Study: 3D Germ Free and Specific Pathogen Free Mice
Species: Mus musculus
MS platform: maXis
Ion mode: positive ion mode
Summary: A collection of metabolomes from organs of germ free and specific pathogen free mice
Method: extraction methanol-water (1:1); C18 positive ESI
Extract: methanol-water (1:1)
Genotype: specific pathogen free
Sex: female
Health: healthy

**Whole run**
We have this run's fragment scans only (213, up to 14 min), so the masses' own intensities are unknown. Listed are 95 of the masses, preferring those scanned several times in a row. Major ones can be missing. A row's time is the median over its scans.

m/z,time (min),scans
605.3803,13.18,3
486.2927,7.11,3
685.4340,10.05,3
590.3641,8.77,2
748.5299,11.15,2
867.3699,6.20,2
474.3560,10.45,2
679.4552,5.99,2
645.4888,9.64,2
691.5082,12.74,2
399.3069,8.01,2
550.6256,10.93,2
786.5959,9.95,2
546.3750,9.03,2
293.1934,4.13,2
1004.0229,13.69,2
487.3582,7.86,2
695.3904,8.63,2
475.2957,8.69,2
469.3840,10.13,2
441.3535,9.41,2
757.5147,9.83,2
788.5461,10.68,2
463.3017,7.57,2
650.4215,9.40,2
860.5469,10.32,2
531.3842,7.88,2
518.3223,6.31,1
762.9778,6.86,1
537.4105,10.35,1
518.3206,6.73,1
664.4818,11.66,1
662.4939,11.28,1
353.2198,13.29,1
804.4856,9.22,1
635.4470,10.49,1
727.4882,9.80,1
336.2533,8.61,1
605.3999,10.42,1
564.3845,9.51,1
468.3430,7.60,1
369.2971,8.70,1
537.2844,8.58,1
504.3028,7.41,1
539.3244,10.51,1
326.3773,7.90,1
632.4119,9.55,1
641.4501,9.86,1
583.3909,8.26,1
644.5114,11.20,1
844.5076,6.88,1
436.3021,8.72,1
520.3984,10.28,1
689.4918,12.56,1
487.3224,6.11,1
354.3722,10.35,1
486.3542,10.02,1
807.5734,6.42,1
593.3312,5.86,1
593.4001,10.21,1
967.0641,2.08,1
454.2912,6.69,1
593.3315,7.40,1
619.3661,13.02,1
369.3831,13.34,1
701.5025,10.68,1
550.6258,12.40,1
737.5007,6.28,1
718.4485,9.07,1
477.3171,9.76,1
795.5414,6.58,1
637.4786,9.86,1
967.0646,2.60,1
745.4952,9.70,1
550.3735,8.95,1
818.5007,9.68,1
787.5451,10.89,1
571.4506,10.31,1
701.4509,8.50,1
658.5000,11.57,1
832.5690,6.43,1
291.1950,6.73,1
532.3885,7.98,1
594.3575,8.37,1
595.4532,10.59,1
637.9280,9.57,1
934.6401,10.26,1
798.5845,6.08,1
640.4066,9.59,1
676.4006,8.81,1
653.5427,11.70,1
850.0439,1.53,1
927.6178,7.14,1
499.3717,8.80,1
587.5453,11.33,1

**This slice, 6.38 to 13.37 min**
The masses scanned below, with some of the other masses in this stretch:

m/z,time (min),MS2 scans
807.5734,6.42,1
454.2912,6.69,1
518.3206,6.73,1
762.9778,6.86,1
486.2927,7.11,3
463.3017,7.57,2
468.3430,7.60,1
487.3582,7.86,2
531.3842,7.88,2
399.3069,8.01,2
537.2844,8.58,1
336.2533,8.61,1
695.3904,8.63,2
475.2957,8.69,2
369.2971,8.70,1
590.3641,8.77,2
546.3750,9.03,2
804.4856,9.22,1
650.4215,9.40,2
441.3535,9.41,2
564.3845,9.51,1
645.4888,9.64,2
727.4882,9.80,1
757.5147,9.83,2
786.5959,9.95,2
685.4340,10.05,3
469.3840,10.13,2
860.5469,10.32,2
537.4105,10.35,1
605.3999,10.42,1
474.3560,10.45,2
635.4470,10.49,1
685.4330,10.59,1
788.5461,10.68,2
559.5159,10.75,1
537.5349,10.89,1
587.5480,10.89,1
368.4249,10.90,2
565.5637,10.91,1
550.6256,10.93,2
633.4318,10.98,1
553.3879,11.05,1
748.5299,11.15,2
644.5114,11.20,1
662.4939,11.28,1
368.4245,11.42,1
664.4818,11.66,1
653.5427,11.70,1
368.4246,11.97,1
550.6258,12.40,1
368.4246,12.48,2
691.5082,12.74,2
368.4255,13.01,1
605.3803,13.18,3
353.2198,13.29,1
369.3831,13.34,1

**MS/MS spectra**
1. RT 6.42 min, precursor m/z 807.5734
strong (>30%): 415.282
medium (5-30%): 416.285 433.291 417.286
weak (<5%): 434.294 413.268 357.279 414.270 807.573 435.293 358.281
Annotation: Ion formula C48H80NaO8+; adduct and structure open. (p = 0.97) Likely class: Steroids and steroid derivatives.

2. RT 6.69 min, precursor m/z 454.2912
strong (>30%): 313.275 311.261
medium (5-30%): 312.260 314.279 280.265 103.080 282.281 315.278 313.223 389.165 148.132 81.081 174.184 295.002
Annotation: lysophosphatidylethanolamine; LPE 16:0; C21H44NO7P; [M+H]+.
Peak assignments: 174.184 C10H24NO+; 280.265 C18H34NO+; 313.275 C19H37O3+

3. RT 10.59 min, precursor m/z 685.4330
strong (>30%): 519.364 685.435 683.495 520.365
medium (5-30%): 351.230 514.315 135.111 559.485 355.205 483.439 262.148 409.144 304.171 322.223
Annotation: Ion formula C42H63NaO4P+; adduct and structure open. Another ion of the same compound would help confirm this.

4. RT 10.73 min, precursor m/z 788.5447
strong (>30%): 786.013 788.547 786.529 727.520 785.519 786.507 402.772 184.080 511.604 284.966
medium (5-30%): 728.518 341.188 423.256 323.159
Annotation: Tentative composition C42H79NO10P+. A better scan would help confirm this.

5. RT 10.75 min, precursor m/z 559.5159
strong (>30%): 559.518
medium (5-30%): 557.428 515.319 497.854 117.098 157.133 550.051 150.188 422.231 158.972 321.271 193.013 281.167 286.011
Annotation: Tentative composition C34H68N2NaO2+. Another ion of the same compound would help confirm this.

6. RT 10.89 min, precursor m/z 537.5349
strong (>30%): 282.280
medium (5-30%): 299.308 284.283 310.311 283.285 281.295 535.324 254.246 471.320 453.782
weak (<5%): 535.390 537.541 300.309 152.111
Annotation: Likely formula C34H68N2O2 ([M+H]+, ion C34H69N2O2+). (p = 0.82). Likely class: Fatty Acyls.
Candidates for C34H68N2O2 [M+H]+, with the chance of each: N-[2-(hexadecanoylamino)ethyl]hexadecanamide, CCCCCCCCCCCCCCCC(=O)NCCNC(=O)CCCCCCCCCCCCCCC, p=37%; 2-hexyl-N-[2-(2-hexyldecanoylamino)ethyl]decanamide, CCCCCCCCC(CCCCCC)C(=O)NCCNC(=O)C(CCCCCC)CCCCCCCC, p=6%; N-[4-(tetradecanoylamino)butyl]hexadecanamide, CCCCCCCCCCCCCCCC(=O)NCCCCNC(=O)CCCCCCCCCCCCC, p=5%; something else, p=52%
Peak assignments: 281.295 C18H37N2+; 282.280 C18H36NO+; 310.311 C20H40NO+; 537.541 precursor

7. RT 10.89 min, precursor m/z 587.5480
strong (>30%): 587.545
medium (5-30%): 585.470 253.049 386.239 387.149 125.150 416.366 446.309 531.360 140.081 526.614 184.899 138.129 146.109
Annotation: Tentative composition C36H72N2NaO2+. Another ion of the same compound would help confirm this.

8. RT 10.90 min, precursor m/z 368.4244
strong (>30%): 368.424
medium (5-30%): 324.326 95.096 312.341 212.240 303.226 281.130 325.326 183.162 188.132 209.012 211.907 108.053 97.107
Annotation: Tentative composition C25H54N+.

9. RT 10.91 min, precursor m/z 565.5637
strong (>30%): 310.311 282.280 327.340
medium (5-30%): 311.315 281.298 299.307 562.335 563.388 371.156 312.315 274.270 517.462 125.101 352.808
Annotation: Ion formula C36H73N2O2+; adduct and structure open. A better scan would help confirm this. Some main peaks are unassigned, so the spectrum may be mixed.

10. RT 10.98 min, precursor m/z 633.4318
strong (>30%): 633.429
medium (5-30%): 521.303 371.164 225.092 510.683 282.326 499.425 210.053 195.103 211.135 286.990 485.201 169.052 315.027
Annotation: Tentative composition C35H62NaO8+. A better scan would help confirm this.

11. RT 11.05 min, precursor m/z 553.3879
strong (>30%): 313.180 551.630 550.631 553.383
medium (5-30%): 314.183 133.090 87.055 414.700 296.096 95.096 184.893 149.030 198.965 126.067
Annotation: Tentative composition C33H54NaO5+. A better scan would help confirm this. Some main peaks are unassigned, so the spectrum may be mixed.

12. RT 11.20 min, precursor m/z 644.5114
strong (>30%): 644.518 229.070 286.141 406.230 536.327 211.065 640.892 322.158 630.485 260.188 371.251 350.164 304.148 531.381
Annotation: Level 3: HexCer 30:1;O2 | C36H69NO8 | [M+H]+.
Peak assignments: 229.070 C10H13O6+; 286.141 C14H22O6+•

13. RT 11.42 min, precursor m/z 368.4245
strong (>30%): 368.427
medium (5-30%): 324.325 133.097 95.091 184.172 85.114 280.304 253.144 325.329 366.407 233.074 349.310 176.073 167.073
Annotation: Tentative composition C25H54N+.

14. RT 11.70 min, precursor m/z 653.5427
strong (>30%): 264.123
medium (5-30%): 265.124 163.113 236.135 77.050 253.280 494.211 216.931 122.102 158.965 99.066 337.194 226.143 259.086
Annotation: Low-mass fragments fit 99.066 C3H7N4+.

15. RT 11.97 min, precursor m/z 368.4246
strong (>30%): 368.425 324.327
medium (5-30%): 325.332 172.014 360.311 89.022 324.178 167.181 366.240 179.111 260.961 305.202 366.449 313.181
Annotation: Tentative composition C25H54N+.

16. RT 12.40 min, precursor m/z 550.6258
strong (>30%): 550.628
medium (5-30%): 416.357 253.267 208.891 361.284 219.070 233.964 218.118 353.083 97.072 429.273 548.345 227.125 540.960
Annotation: Tentative composition C38H80N+. A better scan would help confirm this. Some main peaks are unassigned, so the spectrum may be mixed.

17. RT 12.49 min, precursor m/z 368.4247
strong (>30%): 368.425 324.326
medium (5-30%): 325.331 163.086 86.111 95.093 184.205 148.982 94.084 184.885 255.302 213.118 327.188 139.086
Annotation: Tentative composition C25H54N+.

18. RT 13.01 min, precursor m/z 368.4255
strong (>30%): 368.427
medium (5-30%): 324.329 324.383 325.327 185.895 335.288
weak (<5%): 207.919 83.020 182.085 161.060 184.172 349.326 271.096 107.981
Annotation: Tentative composition C25H54N+. A better scan would help confirm this.

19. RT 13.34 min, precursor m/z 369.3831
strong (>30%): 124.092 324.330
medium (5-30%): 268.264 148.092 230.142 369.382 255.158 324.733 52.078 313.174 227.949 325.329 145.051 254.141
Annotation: Tentative composition C23H49N2O+. A better scan would help confirm this. Some main peaks are unassigned, so the spectrum may be mixed.

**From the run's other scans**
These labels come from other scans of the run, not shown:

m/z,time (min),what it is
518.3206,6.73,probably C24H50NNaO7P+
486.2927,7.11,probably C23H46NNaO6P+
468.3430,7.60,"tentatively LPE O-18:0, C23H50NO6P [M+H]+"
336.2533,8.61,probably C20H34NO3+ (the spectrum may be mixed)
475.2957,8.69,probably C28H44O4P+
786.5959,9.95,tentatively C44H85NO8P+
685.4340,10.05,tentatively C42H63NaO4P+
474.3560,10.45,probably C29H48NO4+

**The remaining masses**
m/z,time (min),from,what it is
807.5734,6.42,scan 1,C48H80NaO8+
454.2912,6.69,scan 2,"LPE 16:0, C21H44NO7P [M+H]+"
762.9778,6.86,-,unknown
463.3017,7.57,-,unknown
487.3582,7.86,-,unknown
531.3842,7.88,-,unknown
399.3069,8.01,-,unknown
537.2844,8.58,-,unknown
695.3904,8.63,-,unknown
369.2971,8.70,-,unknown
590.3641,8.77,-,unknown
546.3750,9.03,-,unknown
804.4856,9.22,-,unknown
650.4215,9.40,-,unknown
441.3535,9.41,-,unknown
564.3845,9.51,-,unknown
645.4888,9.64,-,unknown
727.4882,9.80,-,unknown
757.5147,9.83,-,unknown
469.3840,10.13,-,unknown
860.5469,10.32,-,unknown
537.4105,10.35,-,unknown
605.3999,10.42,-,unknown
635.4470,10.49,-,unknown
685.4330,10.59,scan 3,probably C42H63NaO4P+
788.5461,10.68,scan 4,tentatively C42H79NO10P+
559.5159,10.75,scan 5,tentatively C34H68N2NaO2+
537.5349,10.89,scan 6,probably C34H68N2O2 [M+H]+
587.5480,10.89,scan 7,tentatively C36H72N2NaO2+
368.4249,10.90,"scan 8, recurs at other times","tentatively C25H54N+ (perhaps background, or a peak's tail)"
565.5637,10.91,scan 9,probably C36H73N2O2+ (the spectrum may be mixed)
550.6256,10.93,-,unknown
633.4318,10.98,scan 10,tentatively C35H62NaO8+
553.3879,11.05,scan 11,tentatively C33H54NaO5+ (the spectrum may be mixed)
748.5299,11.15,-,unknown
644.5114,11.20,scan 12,"HexCer 30:1;O2, C36H69NO8 [M+H]+"
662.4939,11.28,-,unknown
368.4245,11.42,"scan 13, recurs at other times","tentatively C25H54N+ (perhaps background, or a peak's tail)"
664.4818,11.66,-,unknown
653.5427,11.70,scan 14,unknown
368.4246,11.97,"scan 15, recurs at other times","tentatively C25H54N+ (perhaps background, or a peak's tail)"
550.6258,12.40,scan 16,tentatively C38H80N+ (the spectrum may be mixed)
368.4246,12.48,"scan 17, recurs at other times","tentatively C25H54N+ (perhaps background, or a peak's tail)"
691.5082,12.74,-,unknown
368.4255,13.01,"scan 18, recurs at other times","tentatively C25H54N+ (perhaps background, or a peak's tail)"
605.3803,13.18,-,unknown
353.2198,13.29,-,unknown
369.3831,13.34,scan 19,tentatively C23H49N2O+ (the spectrum may be mixed)